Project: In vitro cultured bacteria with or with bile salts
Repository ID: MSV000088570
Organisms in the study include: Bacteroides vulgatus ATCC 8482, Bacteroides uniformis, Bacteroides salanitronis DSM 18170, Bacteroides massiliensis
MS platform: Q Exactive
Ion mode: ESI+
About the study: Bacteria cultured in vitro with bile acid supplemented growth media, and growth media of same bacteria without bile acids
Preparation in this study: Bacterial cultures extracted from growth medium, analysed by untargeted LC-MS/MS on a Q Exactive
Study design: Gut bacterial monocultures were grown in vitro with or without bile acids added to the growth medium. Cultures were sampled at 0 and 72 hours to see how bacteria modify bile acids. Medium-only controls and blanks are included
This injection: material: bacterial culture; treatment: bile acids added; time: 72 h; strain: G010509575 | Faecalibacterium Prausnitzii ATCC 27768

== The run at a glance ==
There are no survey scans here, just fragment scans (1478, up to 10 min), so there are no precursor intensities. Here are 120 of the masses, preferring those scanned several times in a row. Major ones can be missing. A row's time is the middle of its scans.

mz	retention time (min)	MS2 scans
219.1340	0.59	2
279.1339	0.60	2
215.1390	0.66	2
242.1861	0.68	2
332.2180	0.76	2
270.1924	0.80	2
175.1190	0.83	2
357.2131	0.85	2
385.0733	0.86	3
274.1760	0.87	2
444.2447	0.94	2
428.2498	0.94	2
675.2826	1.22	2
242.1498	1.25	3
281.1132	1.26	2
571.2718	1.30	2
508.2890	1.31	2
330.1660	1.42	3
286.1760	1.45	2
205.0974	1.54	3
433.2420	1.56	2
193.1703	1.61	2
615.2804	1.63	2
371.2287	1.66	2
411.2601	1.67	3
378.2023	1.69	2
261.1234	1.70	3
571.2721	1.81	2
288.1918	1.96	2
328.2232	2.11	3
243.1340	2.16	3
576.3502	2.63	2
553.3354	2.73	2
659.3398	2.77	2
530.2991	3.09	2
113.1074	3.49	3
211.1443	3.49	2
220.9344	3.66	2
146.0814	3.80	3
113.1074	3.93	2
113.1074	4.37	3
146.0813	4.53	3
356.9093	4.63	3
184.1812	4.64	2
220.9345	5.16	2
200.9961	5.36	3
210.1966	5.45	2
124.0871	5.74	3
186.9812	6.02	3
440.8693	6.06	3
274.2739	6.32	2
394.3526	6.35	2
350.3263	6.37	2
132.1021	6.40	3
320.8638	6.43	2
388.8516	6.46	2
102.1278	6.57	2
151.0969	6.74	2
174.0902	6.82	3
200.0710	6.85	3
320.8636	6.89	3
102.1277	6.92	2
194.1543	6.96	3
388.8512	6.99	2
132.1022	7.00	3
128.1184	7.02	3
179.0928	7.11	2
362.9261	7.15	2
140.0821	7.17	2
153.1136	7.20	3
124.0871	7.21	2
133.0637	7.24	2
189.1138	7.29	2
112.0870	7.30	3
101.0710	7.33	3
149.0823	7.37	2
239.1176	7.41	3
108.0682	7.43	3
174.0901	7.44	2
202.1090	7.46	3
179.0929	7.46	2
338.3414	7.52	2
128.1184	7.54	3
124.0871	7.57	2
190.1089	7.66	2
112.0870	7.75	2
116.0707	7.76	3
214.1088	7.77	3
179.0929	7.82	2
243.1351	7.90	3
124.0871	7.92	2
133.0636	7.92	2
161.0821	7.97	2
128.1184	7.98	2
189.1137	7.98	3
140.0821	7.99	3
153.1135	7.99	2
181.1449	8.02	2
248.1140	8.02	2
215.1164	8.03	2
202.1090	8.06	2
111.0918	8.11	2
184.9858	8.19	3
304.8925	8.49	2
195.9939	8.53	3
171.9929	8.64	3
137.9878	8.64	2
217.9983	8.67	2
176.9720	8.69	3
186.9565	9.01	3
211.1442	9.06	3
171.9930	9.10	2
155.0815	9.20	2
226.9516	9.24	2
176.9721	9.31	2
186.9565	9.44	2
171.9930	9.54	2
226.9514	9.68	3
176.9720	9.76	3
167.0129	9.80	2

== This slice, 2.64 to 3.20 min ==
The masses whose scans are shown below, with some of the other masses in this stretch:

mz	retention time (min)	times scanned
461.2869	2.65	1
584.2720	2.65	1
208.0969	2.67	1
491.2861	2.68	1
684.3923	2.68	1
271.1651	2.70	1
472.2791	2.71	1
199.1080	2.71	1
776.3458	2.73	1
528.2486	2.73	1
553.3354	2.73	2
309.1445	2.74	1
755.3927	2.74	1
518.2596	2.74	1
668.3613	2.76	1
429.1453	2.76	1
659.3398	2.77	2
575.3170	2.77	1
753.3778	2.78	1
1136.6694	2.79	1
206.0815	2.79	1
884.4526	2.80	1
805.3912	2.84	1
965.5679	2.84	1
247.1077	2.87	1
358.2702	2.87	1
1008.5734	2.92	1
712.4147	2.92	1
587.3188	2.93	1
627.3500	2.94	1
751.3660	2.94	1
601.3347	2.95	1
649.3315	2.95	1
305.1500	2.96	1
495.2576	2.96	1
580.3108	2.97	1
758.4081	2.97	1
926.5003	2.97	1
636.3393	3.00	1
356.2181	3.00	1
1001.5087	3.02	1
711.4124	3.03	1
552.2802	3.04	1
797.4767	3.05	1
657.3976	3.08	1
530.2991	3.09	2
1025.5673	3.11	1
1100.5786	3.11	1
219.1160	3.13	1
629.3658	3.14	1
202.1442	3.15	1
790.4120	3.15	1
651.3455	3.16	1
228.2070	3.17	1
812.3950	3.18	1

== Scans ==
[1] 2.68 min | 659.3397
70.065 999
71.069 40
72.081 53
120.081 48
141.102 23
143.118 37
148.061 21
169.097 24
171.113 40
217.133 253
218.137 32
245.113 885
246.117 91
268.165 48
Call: Likely CC(NC(=O)C(N)C(C)C)C(=O)N1CCCC1C(=O)NC(Cc1ccccc1)C(=O)N1CCCC1C(=O)NC(CCC(=O)O)C(=O)O or a close isomer (C32H46N6O9, [M+H]+). Confidence 0.74. Likely class: Carboxylic acids and derivatives.

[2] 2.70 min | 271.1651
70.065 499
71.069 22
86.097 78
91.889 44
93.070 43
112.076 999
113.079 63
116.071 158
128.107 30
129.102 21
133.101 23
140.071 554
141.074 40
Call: Assigned ions: 140.071 C7H10NO2+, 116.071 C5H10NO2+, 112.076 C6H10NO+, 93.070 C7H9+, 86.097 C5H12N+, 70.065 C4H8N+. Likely formula C13H22N2O4 ([M+H]+, ion C13H23N2O4+). Confidence 0.99. Likely class: Carboxylic acids and derivatives.

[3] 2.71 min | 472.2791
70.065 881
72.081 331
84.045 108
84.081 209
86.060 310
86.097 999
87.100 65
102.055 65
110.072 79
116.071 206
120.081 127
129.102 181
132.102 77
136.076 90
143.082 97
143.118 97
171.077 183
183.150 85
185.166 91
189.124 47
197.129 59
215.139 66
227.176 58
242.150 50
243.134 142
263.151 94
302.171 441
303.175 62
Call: Assigned product ions: 302.171 C13H24N3O5+, 86.097 C5H12N+, 70.065 C4H8N+. Tentative composition C21H38N5O7+. Confidence 0.61.

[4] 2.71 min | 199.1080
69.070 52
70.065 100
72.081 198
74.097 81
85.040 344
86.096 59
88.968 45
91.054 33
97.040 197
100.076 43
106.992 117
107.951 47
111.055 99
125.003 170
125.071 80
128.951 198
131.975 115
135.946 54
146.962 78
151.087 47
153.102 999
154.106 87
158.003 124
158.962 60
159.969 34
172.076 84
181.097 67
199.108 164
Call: Precursor loses CH2O2 to 153.102. Peaks explained: 153.102 C8H13N2O+, 111.055 C5H7N2O+, 97.040 C4H5N2O+, 85.040 C3H5N2O+, 72.081 C4H10N+, 70.065 C4H8N+. Likely formula C9H14N2O3 ([M+H]+, ion C9H15N2O3+). Confidence 0.86. Likely class: Carboxylic acids and derivatives.

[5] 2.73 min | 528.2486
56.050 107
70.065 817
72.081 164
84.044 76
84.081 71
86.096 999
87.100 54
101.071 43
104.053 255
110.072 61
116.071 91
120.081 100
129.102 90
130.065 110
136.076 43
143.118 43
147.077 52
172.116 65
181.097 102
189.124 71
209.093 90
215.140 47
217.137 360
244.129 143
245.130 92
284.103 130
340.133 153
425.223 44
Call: Assigned ions: 86.096 C5H12N+, 70.065 C4H8N+. Likely formula C23H37N5O7S ([M+H]+, ion C23H38N5O7S+). Confidence 0.82.
Possible structures for C23H37N5O7S [M+H]+ (probability): 0.13 CCC(C)C(NC(=O)C(CCSC)NC(=O)C1CCCN1C(=O)C1CCC(=O)N1)C(=O)NCC(=O)O (in silico); 0.87 something else

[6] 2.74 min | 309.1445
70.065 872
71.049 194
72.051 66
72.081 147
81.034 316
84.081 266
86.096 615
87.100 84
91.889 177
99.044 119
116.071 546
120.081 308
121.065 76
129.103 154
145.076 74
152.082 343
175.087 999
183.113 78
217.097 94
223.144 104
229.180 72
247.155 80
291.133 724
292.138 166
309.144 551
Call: Tentative composition C15H21N2O5+. Confidence 0.79.

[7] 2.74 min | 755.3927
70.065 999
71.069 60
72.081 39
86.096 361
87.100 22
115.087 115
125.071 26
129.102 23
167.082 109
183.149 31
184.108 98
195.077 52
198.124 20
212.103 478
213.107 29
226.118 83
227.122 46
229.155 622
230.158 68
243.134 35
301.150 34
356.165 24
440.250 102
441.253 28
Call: Likely formula C33H54N8O12 ([M+H]+, ion C33H55N8O12+). Confidence 0.86.

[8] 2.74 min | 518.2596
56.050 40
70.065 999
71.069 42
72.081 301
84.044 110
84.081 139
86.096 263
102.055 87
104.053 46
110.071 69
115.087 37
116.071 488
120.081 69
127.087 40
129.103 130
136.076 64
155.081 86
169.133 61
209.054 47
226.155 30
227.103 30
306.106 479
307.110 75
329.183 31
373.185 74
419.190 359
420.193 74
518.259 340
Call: Tentative composition C23H37N5NaO7+. A better scan would help confirm this. Confidence 0.71.

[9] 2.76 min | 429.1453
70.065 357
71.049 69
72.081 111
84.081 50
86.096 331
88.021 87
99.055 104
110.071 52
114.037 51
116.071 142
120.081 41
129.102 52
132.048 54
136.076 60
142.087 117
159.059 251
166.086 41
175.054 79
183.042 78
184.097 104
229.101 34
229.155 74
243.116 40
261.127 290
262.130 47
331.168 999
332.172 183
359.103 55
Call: Precursor loses H3PO4 to 331.168. Fragments: 331.168 C15H27N2O4S+, 261.127 C11H21N2O3S+, 159.059 C6H11N2OS+, 116.071 C5H10NO2+, 86.096 C5H12N+, 70.065 C4H8N+. Tentative composition C15H30N2O8PS+. Confidence 0.68.
Possible structures for C15H29N2O8PS [M+H]+ (probability): 0.23 butanoyl-4'-phosphopantetheine, CCCC(=O)SCCNC(=O)CCNC(=O)C(O)C(C)(C)COP(=O)(O)O; 0.77 something else

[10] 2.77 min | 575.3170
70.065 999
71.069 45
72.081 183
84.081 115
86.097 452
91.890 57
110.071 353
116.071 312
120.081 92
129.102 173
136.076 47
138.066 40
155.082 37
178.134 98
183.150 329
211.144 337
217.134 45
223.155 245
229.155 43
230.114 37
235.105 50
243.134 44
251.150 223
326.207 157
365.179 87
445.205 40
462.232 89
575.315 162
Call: [M+Na]+ of C26H44N6O7; a weak lead is CCC(C)C(NC(=O)C(N)CC(N)=O)C(=O)N1CCCC1C(=O)N1CCCC1C(=O)NC(CC(C)C)C(=O)O or something close to it. Confidence 0.52. Likely class: Polypeptides. This ion alone may not settle the call.

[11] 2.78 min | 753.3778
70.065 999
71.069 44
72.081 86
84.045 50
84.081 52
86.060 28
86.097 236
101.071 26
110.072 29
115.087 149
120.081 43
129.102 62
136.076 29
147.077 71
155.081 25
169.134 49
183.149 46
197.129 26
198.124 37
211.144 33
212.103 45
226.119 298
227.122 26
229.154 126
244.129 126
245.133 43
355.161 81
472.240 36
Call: Tentative composition C33H53N8O12+. This spectrum alone may not be enough to confirm it. Confidence 0.55.

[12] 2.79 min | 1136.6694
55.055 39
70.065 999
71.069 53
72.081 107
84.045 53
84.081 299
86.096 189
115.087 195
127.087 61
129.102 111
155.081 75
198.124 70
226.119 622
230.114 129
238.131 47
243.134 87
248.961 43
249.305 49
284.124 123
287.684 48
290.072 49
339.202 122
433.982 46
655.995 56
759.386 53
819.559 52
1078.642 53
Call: Low-mass fragments fit 129.102 C6H13N2O+, 115.087 C5H11N2O+, 86.096 C5H12N+, 84.081 C5H10N+, 70.065 C4H8N+.

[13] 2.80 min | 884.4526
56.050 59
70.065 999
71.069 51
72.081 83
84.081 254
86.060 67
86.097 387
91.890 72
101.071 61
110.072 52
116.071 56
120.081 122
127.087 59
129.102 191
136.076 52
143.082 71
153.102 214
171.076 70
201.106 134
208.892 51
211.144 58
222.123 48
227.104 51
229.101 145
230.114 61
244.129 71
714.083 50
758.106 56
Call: Low-mass fragments fit 153.102 C8H13N2O+, 129.102 C6H13N2O+, 86.097 C5H12N+, 84.081 C5H10N+, 70.065 C4H8N+.

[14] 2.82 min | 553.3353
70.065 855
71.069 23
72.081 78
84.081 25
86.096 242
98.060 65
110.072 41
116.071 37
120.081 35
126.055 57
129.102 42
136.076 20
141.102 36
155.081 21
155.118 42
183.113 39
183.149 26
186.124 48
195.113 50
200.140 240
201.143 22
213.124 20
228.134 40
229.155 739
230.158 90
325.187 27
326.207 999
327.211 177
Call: Appears at about the same time as scan 10, and the two masses fit one molecule, C26H44N6O7, as [M+Na]+ there and [M+H]+ here. Assigned product ions: 326.207 C16H28N3O4+, 229.155 C11H21N2O3+, 70.065 C4H8N+. [M+H]+ of C26H44N6O7; a weak lead is CCC(C)C(NC(=O)C(N)CC(N)=O)C(=O)N1CCCC1C(=O)N1CCCC1C(=O)NC(CC(C)C)C(=O)O or something close to it. Confidence 0.53. Likely class: Polypeptides.

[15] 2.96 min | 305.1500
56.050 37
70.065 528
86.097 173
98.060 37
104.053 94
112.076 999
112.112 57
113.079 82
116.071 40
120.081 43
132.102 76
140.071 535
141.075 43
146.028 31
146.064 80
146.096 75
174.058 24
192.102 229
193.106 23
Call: Fragments: 140.071 C7H10NO2+, 112.076 C6H10NO+. Likely formula C16H20N2O4 ([M+H]+, ion C16H21N2O4+). Confidence 0.93. Likely class: Carboxylic acids and derivatives.
Possible structures for C16H20N2O4 [M+H]+ (probability): 0.19 CC(=O)N1CCCC1C(=O)NC(Cc1ccccc1)C(=O)O; 0.05 CC(=O)NC(Cc1ccccc1)C(=O)N1CCCC1C(=O)O; 0.76 something else

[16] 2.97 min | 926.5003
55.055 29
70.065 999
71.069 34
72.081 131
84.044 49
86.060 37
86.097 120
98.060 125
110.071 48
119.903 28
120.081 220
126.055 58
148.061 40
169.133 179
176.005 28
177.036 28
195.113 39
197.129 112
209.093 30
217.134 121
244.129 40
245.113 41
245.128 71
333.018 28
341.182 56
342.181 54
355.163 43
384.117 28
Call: Assigned ions: 169.133 C9H17N2O+, 120.081 C8H10N+, 72.081 C4H10N+, 70.065 C4H8N+. [M+H]+ of C45H67N9O12; a weak lead is CCC(C)C(NC(=O)C(Cc1ccccc1)NC(=O)C1CCCN1C(=O)C1CCCN1C(=O)C(N)C(C)C)C(=O)NC(CCC(N)=O)C(=O)N1CCCC1C(=O)NC(CCC(=O)O)C(=O)O or something close to it. Confidence 0.52.
Possible structures for C45H67N9O12 [M+H]+ (probability): 0.15 CCC(C)C(NC(=O)C(Cc1ccccc1)NC(=O)C1CCCN1C(=O)C1CCCN1C(=O)C(N)C(C)C)C(=O)NC(CCC(N)=O)C(=O)N1CCCC1C(=O)NC(CCC(=O)O)C(=O)O; 0.04 CC(C)CC(NC(=O)C(Cc1ccccc1)NC(=O)C1CCCN1C(=O)C1CCCN1C(=O)C(N)C(C)C)C(=O)NC(CCC(N)=O)C(=O)N1CCCC1C(=O)NC(CCC(=O)O)C(=O)O (in silico); 0.81 something else

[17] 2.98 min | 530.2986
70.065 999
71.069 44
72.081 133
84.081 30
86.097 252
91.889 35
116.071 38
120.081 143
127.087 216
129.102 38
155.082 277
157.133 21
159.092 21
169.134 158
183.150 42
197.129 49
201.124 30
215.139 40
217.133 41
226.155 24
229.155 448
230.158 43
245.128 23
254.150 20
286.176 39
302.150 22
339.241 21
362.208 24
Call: [M+H]+ of C27H39N5O6; a weak lead is CCC(C)C(NC(=O)C1CCCN1C(=O)CNC(=O)C1CCCN1C(=O)C(N)Cc1ccccc1)C(=O)O or something close to it. Confidence 0.52. Likely class: Polypeptides.
Possible structures for C27H39N5O6 [M+H]+ (probability): 0.40 CCC(C)C(NC(=O)C1CCCN1C(=O)CNC(=O)C1CCCN1C(=O)C(N)Cc1ccccc1)C(=O)O; 0.04 CC(C)CC(NC(=O)C1CCCN1C(=O)CNC(=O)C1CCCN1C(=O)C(N)Cc1ccccc1)C(=O)O (in silico); 0.56 something else

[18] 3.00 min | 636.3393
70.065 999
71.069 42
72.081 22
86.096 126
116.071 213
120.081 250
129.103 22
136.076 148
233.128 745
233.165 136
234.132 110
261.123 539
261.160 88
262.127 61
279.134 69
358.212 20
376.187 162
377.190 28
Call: Assigned product ions: 233.128 C13H17N2O2+, 70.065 C4H8N+. Likely formula C34H45N5O7 ([M+H]+, ion C34H46N5O7+). Confidence 1.00.
Possible structures for C34H45N5O7 [M+H]+ (probability): 0.07 CCC(C)C(NC(=O)C(N)Cc1ccccc1)C(=O)N1CCCC1C(=O)NC(Cc1ccc(O)cc1)C(=O)N1CCCC1C(=O)O (in silico); 0.03 CC(C)CC(NC(=O)C(N)Cc1ccccc1)C(=O)N1CCCC1C(=O)NC(Cc1ccc(O)cc1)C(=O)N1CCCC1C(=O)O (in silico); 0.90 something else

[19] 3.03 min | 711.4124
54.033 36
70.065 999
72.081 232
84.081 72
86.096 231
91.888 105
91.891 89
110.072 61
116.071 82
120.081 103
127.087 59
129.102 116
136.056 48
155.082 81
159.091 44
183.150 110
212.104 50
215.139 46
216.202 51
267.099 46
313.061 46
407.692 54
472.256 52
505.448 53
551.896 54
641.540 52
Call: Low-mass fragments fit 129.102 C6H13N2O+, 120.081 C8H10N+, 86.096 C5H12N+, 72.081 C4H10N+, 70.065 C4H8N+.

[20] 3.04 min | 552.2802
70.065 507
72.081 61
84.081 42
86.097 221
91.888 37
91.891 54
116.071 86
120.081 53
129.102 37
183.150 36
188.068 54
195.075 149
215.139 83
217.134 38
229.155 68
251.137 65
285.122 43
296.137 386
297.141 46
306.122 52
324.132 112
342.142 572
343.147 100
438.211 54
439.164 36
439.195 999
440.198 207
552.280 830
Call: Elutes with scan 17, and the two masses fit one molecule, C27H39N5O6, as [M+H]+ there and [M+Na]+ here. The ion is then C27H39N5NaO6+.
Possible structures for C27H39N5O6 [M+Na]+ (probability): 0.07 CCC(C)C(NC(=O)C1CCCN1C(=O)C(Cc1ccccc1)NC(=O)CNC(=O)C1CCCN1)C(=O)O (in silico); 0.04 CCC(C)C(NC(=O)C1CCCN1C(=O)C(Cc1ccccc1)NC(=O)C1CCCN1C(=O)CN)C(=O)O; 0.03 CC(C)CC(NC(=O)C1CCCN1C(=O)C(Cc1ccccc1)NC(=O)CNC(=O)C1CCCN1)C(=O)O (in silico); 0.86 something else

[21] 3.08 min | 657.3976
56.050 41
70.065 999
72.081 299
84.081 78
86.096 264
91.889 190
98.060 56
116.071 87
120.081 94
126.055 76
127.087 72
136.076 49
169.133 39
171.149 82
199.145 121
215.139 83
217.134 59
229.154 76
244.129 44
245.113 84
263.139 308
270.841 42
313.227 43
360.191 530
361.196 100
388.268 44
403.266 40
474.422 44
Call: Assigned product ions: 360.191 C19H26N3O4+, 263.139 C14H19N2O3+, 199.145 C10H19N2O2+, 86.096 C5H12N+, 72.081 C4H10N+, 70.065 C4H8N+. Likely CC(C)C(N)C(=O)NC(C(=O)NC(C(=O)N1CCCC1C(=O)N1CCCC1C(=O)NC(Cc1ccccc1)C(=O)O)C(C)C)C(C)C or a close isomer (C34H52N6O7, [M+H]+). Confidence 0.72. Likely class: Polypeptides.

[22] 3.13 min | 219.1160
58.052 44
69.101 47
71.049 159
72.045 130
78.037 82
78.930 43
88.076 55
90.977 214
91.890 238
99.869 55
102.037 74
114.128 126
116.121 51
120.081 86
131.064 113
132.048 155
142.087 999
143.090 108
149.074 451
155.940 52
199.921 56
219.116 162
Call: Assigned product ions: 149.074 C5H13N2OS+, 142.087 C7H12NO2+, 132.048 C5H10NOS+, 71.049 C4H7O+. Likely formula C9H18N2O2S ([M+H]+, ion C9H19N2O2S+). Confidence 0.91. Likely class: Carboxylic acids and derivatives.
Possible structures for C9H18N2O2S [M+H]+ (probability): 0.16 CC(C)C(=O)NCCC(=O)NCCS (in silico); 0.08 N-[3-oxo-3-(2-sulfanylethylamino)propyl]butanamide, CCCC(=O)NCCC(=O)NCCS; 0.76 something else

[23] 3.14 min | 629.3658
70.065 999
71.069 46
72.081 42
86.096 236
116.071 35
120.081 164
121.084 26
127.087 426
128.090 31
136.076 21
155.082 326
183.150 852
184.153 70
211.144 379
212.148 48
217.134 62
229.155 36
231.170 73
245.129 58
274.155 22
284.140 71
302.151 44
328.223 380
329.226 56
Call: Assigned product ions: 183.150 C10H19N2O+, 70.065 C4H8N+. The ion is C32H49N6O7+. Confidence 1.00. Likely class: Polypeptides.

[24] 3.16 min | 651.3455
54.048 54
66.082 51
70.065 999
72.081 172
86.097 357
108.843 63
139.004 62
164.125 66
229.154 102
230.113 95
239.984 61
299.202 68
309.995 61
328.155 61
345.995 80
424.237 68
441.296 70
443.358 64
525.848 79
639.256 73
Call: [M+Na]+ of C32H48N6O7; a weak lead is CCC(C)C(NC(=O)C1CCCN1C(=O)C(Cc1ccccc1)NC(=O)C1CCCN1C(=O)CN)C(=O)NC(C(=O)O)C(C)C or something close to it. Confidence 0.51. Likely class: Polypeptides. This ion alone may not settle the call.

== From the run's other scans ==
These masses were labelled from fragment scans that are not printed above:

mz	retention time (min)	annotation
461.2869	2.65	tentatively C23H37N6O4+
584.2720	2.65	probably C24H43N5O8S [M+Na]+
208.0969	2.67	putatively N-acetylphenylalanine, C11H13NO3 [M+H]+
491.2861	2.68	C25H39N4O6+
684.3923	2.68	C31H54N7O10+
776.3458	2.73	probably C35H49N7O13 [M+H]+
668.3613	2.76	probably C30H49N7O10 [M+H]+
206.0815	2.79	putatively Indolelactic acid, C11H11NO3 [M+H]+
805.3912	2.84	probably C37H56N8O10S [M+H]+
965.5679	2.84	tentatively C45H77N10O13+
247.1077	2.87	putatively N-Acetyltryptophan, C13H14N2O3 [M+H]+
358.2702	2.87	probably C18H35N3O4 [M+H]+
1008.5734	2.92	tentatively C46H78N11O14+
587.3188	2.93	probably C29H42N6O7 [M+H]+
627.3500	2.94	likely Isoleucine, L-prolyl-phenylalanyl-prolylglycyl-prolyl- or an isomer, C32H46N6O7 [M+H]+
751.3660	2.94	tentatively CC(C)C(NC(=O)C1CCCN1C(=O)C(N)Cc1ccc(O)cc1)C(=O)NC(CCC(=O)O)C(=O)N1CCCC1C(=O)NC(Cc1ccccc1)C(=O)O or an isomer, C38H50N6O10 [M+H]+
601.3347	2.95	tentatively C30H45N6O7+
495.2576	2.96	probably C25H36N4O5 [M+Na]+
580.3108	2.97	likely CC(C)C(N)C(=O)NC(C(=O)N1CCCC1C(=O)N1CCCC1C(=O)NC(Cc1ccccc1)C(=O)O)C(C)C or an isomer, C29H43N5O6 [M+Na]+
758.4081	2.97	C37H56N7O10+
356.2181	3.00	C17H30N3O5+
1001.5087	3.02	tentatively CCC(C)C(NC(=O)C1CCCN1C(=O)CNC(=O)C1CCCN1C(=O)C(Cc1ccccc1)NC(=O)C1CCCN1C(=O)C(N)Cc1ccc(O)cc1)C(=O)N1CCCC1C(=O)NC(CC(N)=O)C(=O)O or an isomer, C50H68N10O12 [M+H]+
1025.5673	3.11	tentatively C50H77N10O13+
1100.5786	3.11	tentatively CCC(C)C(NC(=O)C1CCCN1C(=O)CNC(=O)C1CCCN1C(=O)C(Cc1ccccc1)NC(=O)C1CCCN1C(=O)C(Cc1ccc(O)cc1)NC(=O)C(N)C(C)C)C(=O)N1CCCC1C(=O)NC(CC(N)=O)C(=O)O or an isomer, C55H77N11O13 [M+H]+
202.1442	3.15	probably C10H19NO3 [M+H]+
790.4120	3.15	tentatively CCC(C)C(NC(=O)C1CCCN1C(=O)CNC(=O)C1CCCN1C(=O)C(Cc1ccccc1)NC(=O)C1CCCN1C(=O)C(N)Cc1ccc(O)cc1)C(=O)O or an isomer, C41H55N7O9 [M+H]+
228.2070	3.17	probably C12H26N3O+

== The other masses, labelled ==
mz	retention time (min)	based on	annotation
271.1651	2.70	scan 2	probably C13H22N2O4 [M+H]+
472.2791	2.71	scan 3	tentatively C21H38N5O7+
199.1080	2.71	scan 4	probably C9H14N2O3 [M+H]+
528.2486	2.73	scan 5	probably C23H37N5O7S [M+H]+
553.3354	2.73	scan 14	tentatively CCC(C)C(NC(=O)C(N)CC(N)=O)C(=O)N1CCCC1C(=O)N1CCCC1C(=O)NC(CC(C)C)C(=O)O or an isomer, C26H44N6O7 [M+H]+
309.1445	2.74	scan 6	tentatively C15H21N2O5+
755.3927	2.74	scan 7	probably C33H54N8O12 [M+H]+
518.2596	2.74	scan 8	tentatively C23H37N5NaO7+
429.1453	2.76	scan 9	tentatively C15H30N2O8PS+
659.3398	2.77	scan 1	likely CC(NC(=O)C(N)C(C)C)C(=O)N1CCCC1C(=O)NC(Cc1ccccc1)C(=O)N1CCCC1C(=O)NC(CCC(=O)O)C(=O)O or an isomer, C32H46N6O9 [M+H]+
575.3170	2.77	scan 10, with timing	probably [M+Na]+ of the molecule that gives 553.3354 (C26H44N6O7)
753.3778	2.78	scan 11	tentatively C33H53N8O12+
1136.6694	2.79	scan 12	unknown
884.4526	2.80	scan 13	unknown
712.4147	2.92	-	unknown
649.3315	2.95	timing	probably [M+Na]+ of the molecule that gives 627.3500 (C32H46N6O7)
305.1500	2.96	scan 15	probably C16H20N2O4 [M+H]+
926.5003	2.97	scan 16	tentatively CCC(C)C(NC(=O)C(Cc1ccccc1)NC(=O)C1CCCN1C(=O)C1CCCN1C(=O)C(N)C(C)C)C(=O)NC(CCC(N)=O)C(=O)N1CCCC1C(=O)NC(CCC(=O)O)C(=O)O or an isomer, C45H67N9O12 [M+H]+
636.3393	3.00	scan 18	probably C34H45N5O7 [M+H]+
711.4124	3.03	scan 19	unknown
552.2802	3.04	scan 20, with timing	probably [M+Na]+ of the molecule that gives 530.2991 (C27H39N5O6)
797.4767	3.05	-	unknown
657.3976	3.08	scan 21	likely CC(C)C(N)C(=O)NC(C(=O)NC(C(=O)N1CCCC1C(=O)N1CCCC1C(=O)NC(Cc1ccccc1)C(=O)O)C(C)C)C(C)C or an isomer, C34H52N6O7 [M+H]+
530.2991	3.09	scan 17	tentatively CCC(C)C(NC(=O)C1CCCN1C(=O)CNC(=O)C1CCCN1C(=O)C(N)Cc1ccccc1)C(=O)O or an isomer, C27H39N5O6 [M+H]+
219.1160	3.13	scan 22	probably C9H18N2O2S [M+H]+
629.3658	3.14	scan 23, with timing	probably [M+H]+ of the molecule that gives 651.3455 (C32H48N6O7)
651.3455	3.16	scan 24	tentatively CCC(C)C(NC(=O)C1CCCN1C(=O)C(Cc1ccccc1)NC(=O)C1CCCN1C(=O)CN)C(=O)NC(C(=O)O)C(C)C or an isomer, C32H48N6O7 [M+Na]+
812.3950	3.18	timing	probably [M+Na]+ of the molecule that gives 790.4120 (C41H55N7O9)

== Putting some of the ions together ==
- At 2.73 min, 2 masses probably come from one molecule, tentatively CCC(C)C(NC(=O)C(N)CC(N)=O)C(=O)N1CCCC1C(=O)N1CCCC1C(=O)NC(CC(C)C)C(=O)O or an isomer (C26H44N6O7): 553.3354 [M+H]+ and 575.3170 [M+Na]+.
- At 2.94 min, 2 masses probably come from one molecule, likely Isoleucine, L-prolyl-phenylalanyl-prolylglycyl-prolyl- or an isomer (C32H46N6O7): 627.3500 [M+H]+ and 649.3315 [M+Na]+.
- At 3.09 min, 2 masses probably come from one molecule, tentatively CCC(C)C(NC(=O)C1CCCN1C(=O)CNC(=O)C1CCCN1C(=O)C(N)Cc1ccccc1)C(=O)O or an isomer (C27H39N5O6): 530.2991 [M+H]+ and 552.2802 [M+Na]+.
- At 3.15 min, 2 masses probably come from one molecule, tentatively CCC(C)C(NC(=O)C1CCCN1C(=O)CNC(=O)C1CCCN1C(=O)C(Cc1ccccc1)NC(=O)C1CCCN1C(=O)C(N)Cc1ccc(O)cc1)C(=O)O or an isomer (C41H55N7O9): 790.4120 [M+H]+ and 812.3950 [M+Na]+.
- At 3.16 min, 2 masses probably come from one molecule, tentatively CCC(C)C(NC(=O)C1CCCN1C(=O)C(Cc1ccccc1)NC(=O)C1CCCN1C(=O)CN)C(=O)NC(C(=O)O)C(C)C or an isomer (C32H48N6O7): 651.3455 [M+Na]+ and 629.3658 [M+H]+.